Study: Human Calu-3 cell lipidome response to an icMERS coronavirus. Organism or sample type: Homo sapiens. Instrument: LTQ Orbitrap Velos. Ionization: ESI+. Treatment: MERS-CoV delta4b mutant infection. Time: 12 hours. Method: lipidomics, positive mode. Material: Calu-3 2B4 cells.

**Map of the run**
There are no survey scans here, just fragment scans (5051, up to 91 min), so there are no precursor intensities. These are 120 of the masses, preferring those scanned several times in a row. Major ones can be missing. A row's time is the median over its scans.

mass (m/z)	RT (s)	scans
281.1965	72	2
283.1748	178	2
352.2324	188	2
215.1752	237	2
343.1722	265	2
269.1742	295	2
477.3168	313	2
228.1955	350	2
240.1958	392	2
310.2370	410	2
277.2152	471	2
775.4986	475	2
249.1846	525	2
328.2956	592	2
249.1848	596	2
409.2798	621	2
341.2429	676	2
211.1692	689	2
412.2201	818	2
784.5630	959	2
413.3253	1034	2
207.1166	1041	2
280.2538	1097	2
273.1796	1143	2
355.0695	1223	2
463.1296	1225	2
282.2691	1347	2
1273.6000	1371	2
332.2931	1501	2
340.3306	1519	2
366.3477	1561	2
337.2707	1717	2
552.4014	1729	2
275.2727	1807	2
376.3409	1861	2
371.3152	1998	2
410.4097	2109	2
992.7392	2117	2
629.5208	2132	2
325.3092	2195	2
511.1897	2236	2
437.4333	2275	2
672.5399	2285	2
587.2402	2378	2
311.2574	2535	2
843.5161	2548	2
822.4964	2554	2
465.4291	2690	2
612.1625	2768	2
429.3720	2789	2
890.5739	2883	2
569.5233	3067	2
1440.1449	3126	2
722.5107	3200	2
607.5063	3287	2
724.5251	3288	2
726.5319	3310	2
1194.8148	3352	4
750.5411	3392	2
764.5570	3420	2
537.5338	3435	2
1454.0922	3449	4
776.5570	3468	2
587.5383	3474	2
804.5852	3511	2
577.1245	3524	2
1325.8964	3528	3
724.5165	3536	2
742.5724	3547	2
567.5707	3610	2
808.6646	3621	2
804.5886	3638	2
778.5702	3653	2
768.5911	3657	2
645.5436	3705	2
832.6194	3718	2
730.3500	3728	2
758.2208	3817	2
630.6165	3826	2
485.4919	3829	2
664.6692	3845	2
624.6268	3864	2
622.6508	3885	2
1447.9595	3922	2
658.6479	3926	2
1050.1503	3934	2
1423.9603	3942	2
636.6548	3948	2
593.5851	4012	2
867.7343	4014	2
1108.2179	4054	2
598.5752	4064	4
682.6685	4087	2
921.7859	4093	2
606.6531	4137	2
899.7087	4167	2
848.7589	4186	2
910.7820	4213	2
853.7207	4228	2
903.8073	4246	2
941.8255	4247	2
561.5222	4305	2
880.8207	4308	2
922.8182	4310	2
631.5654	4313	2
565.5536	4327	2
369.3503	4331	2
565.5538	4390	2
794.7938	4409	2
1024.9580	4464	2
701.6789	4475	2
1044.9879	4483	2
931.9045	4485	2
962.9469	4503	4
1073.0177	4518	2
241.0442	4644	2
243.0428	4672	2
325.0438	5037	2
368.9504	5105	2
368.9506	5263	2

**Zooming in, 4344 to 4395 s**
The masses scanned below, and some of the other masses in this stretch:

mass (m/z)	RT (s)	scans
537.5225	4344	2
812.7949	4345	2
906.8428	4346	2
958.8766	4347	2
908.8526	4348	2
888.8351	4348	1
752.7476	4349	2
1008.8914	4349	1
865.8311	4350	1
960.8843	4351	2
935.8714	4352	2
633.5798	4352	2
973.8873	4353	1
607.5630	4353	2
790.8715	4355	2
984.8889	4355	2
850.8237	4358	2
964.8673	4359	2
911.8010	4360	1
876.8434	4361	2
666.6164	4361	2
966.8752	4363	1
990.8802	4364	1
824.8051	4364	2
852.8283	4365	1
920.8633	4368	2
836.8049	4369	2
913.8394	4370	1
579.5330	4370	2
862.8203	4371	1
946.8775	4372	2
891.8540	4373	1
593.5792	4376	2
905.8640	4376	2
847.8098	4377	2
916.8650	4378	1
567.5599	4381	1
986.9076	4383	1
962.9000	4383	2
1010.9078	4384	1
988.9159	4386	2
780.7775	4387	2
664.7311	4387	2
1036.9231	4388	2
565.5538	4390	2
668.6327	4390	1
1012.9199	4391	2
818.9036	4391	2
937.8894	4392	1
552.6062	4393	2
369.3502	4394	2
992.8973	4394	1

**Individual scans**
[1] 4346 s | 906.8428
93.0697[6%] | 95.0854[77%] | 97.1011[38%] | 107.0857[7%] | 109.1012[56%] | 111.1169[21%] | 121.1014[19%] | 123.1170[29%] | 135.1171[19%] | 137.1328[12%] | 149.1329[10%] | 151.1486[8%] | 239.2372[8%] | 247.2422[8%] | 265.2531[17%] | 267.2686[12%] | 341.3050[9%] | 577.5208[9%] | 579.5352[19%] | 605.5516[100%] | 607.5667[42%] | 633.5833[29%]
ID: Level 3: TG 54:1 | C57H108O6 | [M+NH4]+.
Peak assignments:
- m/z 93.0697 C7H9+
- m/z 95.0854 C7H11+
- m/z 97.1011 C7H13+
- m/z 107.0857 C8H11+
- m/z 109.1012 C8H13+
- m/z 111.1169 C8H15+
- m/z 121.1014 C9H13+
- m/z 123.1170 C9H15+
- m/z 135.1171 C10H15+
- m/z 137.1328 C10H17+
- m/z 149.1329 C11H17+
- m/z 151.1486 C11H19+
- m/z 239.2372 C16H31O+
- m/z 247.2422 C18H31+
- m/z 265.2531 C18H33O+
- m/z 267.2686 C18H35O+
- m/z 341.3050 C21H41O3+
- m/z 577.5208 C37H69O4+
- m/z 579.5352 C37H71O4+
- m/z 605.5516 C39H73O4+
- m/z 607.5667 C39H75O4+
- m/z 633.5833 C41H77O4+

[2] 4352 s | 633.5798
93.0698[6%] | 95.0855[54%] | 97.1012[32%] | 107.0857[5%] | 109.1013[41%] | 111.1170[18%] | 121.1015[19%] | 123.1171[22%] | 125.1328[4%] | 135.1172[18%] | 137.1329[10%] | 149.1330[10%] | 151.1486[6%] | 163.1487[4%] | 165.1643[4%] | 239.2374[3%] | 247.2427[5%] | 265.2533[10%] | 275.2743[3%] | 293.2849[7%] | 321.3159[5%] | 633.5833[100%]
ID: Best ion formula, uncertain: C41H77O4+. Estimated probability 0.81.
Peak assignments:
- m/z 93.0698 C7H9+
- m/z 95.0855 C7H11+
- m/z 97.1012 C7H13+
- m/z 107.0857 C8H11+
- m/z 109.1013 C8H13+
- m/z 111.1170 C8H15+
- m/z 121.1015 C9H13+
- m/z 123.1171 C9H15+
- m/z 125.1328 C9H17+
- m/z 135.1172 C10H15+
- m/z 137.1329 C10H17+
- m/z 149.1330 C11H17+
- m/z 151.1486 C11H19+
- m/z 163.1487 C12H19+
- m/z 165.1643 C12H21+
- m/z 239.2374 C16H31O+
- m/z 247.2427 C18H31+
- m/z 265.2533 C18H33O+
- m/z 275.2743 C20H35+
- m/z 293.2849 C20H37O+
- m/z 321.3159 C22H41O+
- m/z 633.5833 precursor

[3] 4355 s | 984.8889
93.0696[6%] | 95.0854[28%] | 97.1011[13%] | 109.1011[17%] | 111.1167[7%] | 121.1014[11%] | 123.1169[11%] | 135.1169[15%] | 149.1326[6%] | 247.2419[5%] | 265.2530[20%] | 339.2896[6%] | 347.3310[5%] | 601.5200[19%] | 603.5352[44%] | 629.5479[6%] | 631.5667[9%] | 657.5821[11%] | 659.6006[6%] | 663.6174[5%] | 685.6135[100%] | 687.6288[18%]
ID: Level 3: TG 60:4 | C63H114O6 | [M+NH4]+. Only the total of carbons and double bonds is known.
Peak assignments:
- m/z 93.0696 C7H9+
- m/z 95.0854 C7H11+
- m/z 97.1011 C7H13+
- m/z 109.1011 C8H13+
- m/z 111.1167 C8H15+
- m/z 121.1014 C9H13+
- m/z 123.1169 C9H15+
- m/z 135.1169 C10H15+
- m/z 149.1326 C11H17+
- m/z 247.2419 C18H31+
- m/z 265.2530 C18H33O+
- m/z 339.2896 C21H39O3+
- m/z 347.3310 C24H43O+
- m/z 601.5200 C39H69O4+
- m/z 603.5352 C39H71O4+
- m/z 631.5667 C41H75O4+
- m/z 657.5821 C43H77O4+
- m/z 659.6006 C43H79O4+
- m/z 685.6135 C45H81O4+
- m/z 687.6288 C45H83O4+

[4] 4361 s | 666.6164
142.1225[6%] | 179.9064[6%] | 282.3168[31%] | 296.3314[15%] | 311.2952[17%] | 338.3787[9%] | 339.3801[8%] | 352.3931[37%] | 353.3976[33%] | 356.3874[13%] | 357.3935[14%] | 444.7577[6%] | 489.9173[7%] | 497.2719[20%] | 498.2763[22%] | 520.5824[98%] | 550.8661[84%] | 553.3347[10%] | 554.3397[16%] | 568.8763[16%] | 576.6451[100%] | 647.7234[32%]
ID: Composition C45H80NO2+; not identified further. This scan alone may not settle the call.

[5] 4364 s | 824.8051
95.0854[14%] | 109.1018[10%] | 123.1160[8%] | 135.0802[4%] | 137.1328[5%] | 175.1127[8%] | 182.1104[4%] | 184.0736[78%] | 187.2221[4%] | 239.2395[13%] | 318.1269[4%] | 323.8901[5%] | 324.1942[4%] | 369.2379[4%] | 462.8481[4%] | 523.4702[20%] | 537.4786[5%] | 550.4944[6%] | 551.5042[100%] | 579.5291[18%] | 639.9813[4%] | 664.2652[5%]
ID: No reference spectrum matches. Formula: undetermined. Small ions: 137.1328 C10H17+, 109.1018 C8H13+, 95.0854 C7H11+.

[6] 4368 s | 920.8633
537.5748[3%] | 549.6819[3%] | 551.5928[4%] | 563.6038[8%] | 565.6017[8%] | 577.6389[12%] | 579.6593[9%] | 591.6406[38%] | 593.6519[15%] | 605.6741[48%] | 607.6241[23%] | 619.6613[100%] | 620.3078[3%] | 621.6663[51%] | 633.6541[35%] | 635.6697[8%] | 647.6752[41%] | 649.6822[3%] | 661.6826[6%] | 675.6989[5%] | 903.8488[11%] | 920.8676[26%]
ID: Best ion formula, uncertain: C58H114NO6+. This scan alone may not settle the call.

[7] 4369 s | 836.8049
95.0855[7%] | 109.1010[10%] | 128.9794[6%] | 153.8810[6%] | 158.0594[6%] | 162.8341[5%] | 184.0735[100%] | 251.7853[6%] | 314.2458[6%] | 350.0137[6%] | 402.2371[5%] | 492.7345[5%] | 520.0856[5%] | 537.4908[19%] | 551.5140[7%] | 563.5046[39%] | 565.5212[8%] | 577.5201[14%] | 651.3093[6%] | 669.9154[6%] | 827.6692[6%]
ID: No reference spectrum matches. Formula: undetermined. Small ions: 109.1010 C8H13+, 95.0855 C7H11+.

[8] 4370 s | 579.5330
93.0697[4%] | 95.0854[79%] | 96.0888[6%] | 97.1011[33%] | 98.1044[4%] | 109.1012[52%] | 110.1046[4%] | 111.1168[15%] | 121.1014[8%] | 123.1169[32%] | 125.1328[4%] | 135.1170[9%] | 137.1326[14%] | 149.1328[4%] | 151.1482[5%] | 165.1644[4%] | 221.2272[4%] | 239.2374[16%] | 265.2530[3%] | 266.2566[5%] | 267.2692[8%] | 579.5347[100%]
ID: Best ion formula, uncertain: C37H71O4+.
Peak assignments:
- m/z 93.0697 C7H9+
- m/z 95.0854 C7H11+
- m/z 97.1011 C7H13+
- m/z 109.1012 C8H13+
- m/z 111.1168 C8H15+
- m/z 121.1014 C9H13+
- m/z 123.1169 C9H15+
- m/z 125.1328 C9H17+
- m/z 135.1170 C10H15+
- m/z 137.1326 C10H17+
- m/z 149.1328 C11H17+
- m/z 151.1482 C11H19+
- m/z 165.1644 C12H21+
- m/z 221.2272 C16H29+
- m/z 239.2374 C16H31O+
- m/z 267.2692 C18H35O+
- m/z 579.5347 precursor

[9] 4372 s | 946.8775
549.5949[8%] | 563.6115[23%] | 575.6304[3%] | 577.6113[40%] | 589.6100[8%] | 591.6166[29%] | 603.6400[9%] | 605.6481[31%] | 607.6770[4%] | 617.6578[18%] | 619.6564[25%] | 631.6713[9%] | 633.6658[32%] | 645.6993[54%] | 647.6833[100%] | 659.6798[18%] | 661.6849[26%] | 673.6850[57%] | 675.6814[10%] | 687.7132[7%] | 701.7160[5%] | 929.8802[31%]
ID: Best ion formula, uncertain: C60H116NO6+.

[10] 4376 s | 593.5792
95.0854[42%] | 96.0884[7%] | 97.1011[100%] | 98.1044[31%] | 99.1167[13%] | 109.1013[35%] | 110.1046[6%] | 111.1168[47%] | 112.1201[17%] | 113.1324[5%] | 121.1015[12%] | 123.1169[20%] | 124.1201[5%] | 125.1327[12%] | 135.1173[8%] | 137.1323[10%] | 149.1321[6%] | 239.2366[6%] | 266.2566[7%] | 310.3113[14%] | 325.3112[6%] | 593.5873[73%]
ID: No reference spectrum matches. Formula: undetermined. Small ions: 149.1321 C11H17+, 137.1323 C10H17+, 135.1173 C10H15+, 125.1327 C9H17+, 123.1169 C9H15+, 121.1015 C9H13+, 113.1324 C8H17+, 111.1168 C8H15+, 109.1013 C8H13+, 99.1167 C7H15+, 97.1011 C7H13+, 95.0854 C7H11+.

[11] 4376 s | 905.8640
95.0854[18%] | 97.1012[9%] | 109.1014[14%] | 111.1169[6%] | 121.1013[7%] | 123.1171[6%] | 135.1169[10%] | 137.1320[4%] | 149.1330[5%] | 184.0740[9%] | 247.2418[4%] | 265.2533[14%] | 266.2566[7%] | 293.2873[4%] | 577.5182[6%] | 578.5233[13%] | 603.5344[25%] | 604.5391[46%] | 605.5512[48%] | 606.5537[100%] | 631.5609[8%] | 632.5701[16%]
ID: Best ion formula, uncertain: C57H113N2O5+. Another ion of the same compound would help confirm this.

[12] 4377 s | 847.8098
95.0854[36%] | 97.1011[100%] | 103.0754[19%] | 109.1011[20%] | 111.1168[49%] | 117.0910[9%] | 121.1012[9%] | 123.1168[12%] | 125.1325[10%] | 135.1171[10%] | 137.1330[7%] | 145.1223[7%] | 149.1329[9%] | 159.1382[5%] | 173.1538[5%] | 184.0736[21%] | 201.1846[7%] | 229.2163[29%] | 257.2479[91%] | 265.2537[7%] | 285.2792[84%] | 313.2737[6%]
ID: Best ion formula, uncertain: C55H107O5+.
Peak assignments:
- m/z 95.0854 C7H11+
- m/z 97.1011 C7H13+
- m/z 103.0754 C5H11O2+
- m/z 109.1011 C8H13+
- m/z 111.1168 C8H15+
- m/z 117.0910 C6H13O2+
- m/z 121.1012 C9H13+
- m/z 123.1168 C9H15+
- m/z 125.1325 C9H17+
- m/z 135.1171 C10H15+
- m/z 137.1330 C10H17+
- m/z 145.1223 C8H17O2+
- m/z 149.1329 C11H17+
- m/z 159.1382 C9H19O2+
- m/z 173.1538 C10H21O2+
- m/z 201.1846 C12H25O2+
- m/z 229.2163 C14H29O2+
- m/z 257.2479 C16H33O2+
- m/z 265.2537 C18H33O+
- m/z 285.2792 C18H37O2+
- m/z 313.2737 C19H37O3+

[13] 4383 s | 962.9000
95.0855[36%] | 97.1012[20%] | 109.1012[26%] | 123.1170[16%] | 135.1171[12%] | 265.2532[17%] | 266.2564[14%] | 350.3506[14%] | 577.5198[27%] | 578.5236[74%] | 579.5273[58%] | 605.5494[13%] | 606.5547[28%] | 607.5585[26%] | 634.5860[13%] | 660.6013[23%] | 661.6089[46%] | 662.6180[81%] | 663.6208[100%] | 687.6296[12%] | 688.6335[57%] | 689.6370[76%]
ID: Best ion formula, uncertain: C61H118NO6+. The selected precursor is its M+2 isotope peak.

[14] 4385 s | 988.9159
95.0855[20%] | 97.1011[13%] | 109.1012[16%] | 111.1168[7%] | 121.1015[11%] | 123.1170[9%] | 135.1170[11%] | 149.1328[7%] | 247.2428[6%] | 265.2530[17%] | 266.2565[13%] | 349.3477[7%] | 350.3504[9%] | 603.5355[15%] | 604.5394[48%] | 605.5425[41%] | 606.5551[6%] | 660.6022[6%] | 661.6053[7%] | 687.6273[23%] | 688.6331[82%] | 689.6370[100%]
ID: Best ion formula, uncertain: C63H120NO6+. The selected precursor is its M+2 isotope peak.

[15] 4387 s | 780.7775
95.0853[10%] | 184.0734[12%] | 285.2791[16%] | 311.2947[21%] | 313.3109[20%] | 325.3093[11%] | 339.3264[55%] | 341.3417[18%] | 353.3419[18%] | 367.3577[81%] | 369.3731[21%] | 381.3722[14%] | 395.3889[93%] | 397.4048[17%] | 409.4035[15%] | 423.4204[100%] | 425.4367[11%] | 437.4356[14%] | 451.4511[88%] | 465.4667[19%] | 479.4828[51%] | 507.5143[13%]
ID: Best ion formula, uncertain: C50H102NO4+.
Peak assignments:
- m/z 95.0853 C7H11+
- m/z 285.2791 C18H37O2+
- m/z 311.2947 C20H39O2+
- m/z 313.3109 C20H41O2+
- m/z 339.3264 C22H43O2+
- m/z 341.3417 C22H45O2+
- m/z 353.3419 C23H45O2+
- m/z 367.3577 C24H47O2+
- m/z 369.3731 C24H49O2+
- m/z 381.3722 C25H49O2+
- m/z 395.3889 C26H51O2+
- m/z 397.4048 C26H53O2+
- m/z 409.4035 C27H53O2+
- m/z 423.4204 C28H55O2+
- m/z 425.4367 C28H57O2+
- m/z 437.4356 C29H57O2+
- m/z 451.4511 C30H59O2+
- m/z 465.4667 C31H61O2+
- m/z 479.4828 C32H63O2+
- m/z 507.5143 C34H67O2+

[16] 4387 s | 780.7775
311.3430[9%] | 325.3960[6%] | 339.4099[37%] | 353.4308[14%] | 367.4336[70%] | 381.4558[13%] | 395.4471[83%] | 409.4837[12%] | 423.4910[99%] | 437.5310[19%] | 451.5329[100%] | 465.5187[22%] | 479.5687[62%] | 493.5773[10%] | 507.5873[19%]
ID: Best ion formula, uncertain: C50H102NO4+. This scan alone may not settle the call.

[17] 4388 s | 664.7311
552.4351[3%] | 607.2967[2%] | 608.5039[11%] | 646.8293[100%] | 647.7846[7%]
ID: Likely inorganic or metal-containing ion. Estimated probability 0.80.

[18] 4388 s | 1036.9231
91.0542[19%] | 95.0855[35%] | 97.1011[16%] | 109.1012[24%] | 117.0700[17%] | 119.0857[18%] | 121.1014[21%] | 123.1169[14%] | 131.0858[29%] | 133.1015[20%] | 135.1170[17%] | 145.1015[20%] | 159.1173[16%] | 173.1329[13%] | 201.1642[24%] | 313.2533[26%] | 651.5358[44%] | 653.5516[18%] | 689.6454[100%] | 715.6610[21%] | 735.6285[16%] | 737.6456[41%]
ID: Best ion formula, uncertain: C67H122NO6+.
Peak assignments:
- m/z 91.0542 C7H7+
- m/z 95.0855 C7H11+
- m/z 97.1011 C7H13+
- m/z 109.1012 C8H13+
- m/z 117.0700 C9H9+
- m/z 119.0857 C9H11+
- m/z 121.1014 C9H13+
- m/z 123.1169 C9H15+
- m/z 131.0858 C10H11+
- m/z 133.1015 C10H13+
- m/z 135.1170 C10H15+
- m/z 145.1015 C11H13+
- m/z 159.1173 C12H15+
- m/z 173.1329 C13H17+
- m/z 201.1642 C15H21+
- m/z 313.2533 C22H33O+
- m/z 651.5358 C43H71O4+
- m/z 653.5516 C43H73O4+
- m/z 689.6454 C45H85O4+
- m/z 715.6610 C47H87O4+
- m/z 735.6285 C49H83O4+
- m/z 737.6456 C49H85O4+

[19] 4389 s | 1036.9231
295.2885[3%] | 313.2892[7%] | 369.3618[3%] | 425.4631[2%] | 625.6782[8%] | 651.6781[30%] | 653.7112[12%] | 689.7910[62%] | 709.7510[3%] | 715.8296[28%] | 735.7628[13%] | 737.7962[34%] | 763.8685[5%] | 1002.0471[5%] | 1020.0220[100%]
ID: Best ion formula, uncertain: C67H122NO6+.

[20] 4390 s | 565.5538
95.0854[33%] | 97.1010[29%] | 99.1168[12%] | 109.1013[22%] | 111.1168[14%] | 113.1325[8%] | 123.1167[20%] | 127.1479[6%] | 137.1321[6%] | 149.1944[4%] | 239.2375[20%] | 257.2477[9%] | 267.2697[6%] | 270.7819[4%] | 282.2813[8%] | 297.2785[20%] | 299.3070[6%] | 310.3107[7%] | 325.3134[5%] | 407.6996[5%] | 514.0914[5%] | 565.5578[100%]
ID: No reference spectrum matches. Tentative formulas, best first: C37H73O3+, score 0.87. Top candidate: [M+H]+ of C37H72O3. Assuming C37H73O3+: assigned ions: 297.2785 C19H37O2+, 267.2697 C18H35O+, 257.2477 C16H33O2+, 239.2375 C16H31O+, 137.1321 C10H17+, 127.1479 C9H19+, 123.1167 C9H15+, 113.1325 C8H17+, 111.1168 C8H15+, 109.1013 C8H13+, 99.1168 C7H15+, 97.1010 C7H13+, 95.0854 C7H11+.

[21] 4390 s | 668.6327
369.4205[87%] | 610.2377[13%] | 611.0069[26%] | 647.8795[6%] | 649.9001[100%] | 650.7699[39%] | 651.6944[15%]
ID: Best ion formula, uncertain: C45H82NO2+. This scan alone may not settle the call.

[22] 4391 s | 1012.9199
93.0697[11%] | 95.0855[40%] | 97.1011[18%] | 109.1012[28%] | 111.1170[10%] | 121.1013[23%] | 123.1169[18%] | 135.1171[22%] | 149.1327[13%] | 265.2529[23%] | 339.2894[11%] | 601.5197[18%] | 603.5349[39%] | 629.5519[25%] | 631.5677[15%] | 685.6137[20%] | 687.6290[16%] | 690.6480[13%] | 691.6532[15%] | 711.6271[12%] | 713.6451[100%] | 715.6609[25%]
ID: Lipid: TG 62:4 (C65H118O6, [M+NH4]+).
Peak assignments:
- m/z 93.0697 C7H9+
- m/z 95.0855 C7H11+
- m/z 97.1011 C7H13+
- m/z 109.1012 C8H13+
- m/z 111.1170 C8H15+
- m/z 121.1013 C9H13+
- m/z 123.1169 C9H15+
- m/z 135.1171 C10H15+
- m/z 149.1327 C11H17+
- m/z 265.2529 C18H33O+
- m/z 339.2894 C21H39O3+
- m/z 601.5197 C39H69O4+
- m/z 603.5349 C39H71O4+
- m/z 629.5519 C41H73O4+
- m/z 631.5677 C41H75O4+
- m/z 685.6137 C45H81O4+
- m/z 687.6290 C45H83O4+
- m/z 711.6271 C47H83O4+
- m/z 713.6451 C47H85O4+
- m/z 715.6609 C47H87O4+

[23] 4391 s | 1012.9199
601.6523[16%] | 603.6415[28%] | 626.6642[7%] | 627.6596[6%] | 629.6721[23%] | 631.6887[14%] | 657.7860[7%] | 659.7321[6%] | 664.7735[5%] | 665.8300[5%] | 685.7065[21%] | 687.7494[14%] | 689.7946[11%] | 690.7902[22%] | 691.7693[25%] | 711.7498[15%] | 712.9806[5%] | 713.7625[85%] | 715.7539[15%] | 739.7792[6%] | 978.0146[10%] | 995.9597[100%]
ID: Composition C65H122NO6+; not identified further. This scan alone may not settle the call.

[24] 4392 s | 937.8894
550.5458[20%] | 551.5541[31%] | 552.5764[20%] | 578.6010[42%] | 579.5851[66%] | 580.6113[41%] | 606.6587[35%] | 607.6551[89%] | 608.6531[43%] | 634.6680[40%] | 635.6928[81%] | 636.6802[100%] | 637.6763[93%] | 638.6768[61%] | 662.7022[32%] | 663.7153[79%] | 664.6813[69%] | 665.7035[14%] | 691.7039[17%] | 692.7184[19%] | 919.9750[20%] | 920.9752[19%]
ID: Best ion formula, uncertain: C58H117N2O6+. Another ion of the same compound would help confirm this. Estimated probability 0.57.
Peak assignments:
- m/z 551.5541 C35H71N2O2+
- m/z 579.5851 C37H75N2O2+
- m/z 663.7153 C44H91N2O+

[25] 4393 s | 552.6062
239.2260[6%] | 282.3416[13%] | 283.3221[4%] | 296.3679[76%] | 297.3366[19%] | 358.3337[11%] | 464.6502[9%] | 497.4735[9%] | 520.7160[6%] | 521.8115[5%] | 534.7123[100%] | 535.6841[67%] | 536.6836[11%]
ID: Best ion formula, uncertain: C37H78NO+. This scan alone may not settle the call.

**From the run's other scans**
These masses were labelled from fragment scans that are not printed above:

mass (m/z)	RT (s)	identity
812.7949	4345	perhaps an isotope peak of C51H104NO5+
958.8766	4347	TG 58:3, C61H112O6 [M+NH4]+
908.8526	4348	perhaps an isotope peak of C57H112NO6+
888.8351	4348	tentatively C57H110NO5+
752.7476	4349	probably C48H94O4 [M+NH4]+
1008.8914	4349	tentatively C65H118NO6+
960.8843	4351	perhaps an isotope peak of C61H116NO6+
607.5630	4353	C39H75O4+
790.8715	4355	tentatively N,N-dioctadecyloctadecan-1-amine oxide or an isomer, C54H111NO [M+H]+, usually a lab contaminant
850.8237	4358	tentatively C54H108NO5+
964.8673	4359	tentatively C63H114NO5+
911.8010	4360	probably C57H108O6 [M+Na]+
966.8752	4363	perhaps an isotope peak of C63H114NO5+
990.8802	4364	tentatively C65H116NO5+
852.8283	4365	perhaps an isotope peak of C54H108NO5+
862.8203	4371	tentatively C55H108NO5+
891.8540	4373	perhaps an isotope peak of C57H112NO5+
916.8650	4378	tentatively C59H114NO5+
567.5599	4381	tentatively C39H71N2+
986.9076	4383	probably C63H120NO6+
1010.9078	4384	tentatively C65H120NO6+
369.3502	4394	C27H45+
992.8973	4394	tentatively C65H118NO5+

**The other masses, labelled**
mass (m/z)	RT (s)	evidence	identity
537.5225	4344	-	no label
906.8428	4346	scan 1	TG 54:1, C57H108O6 [M+NH4]+
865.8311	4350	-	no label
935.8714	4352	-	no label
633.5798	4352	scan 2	tentatively C41H77O4+
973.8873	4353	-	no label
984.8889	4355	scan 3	TG 60:4, C63H114O6 [M+NH4]+
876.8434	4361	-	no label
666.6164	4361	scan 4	probably C45H80NO2+
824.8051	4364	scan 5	no label
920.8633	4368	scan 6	tentatively C58H114NO6+
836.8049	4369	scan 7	no label
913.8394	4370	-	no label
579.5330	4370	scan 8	tentatively C37H71O4+
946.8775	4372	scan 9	tentatively C60H116NO6+
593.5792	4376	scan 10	no label
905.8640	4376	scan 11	tentatively C57H113N2O5+
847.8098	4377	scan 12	tentatively C55H107O5+
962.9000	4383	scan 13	perhaps an isotope peak of C61H118NO6+
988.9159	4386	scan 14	perhaps an isotope peak of C63H120NO6+
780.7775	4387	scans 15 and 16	tentatively C50H102NO4+
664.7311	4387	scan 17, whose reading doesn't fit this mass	no label
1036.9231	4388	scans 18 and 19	tentatively C67H122NO6+
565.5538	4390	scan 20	no label
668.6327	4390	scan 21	tentatively C45H82NO2+
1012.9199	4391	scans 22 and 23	TG 62:4, C65H118O6 [M+NH4]+
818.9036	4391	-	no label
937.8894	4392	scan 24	tentatively C58H117N2O6+
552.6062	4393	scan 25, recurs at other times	tentatively C37H78NO+ (perhaps background, or a peak's tail)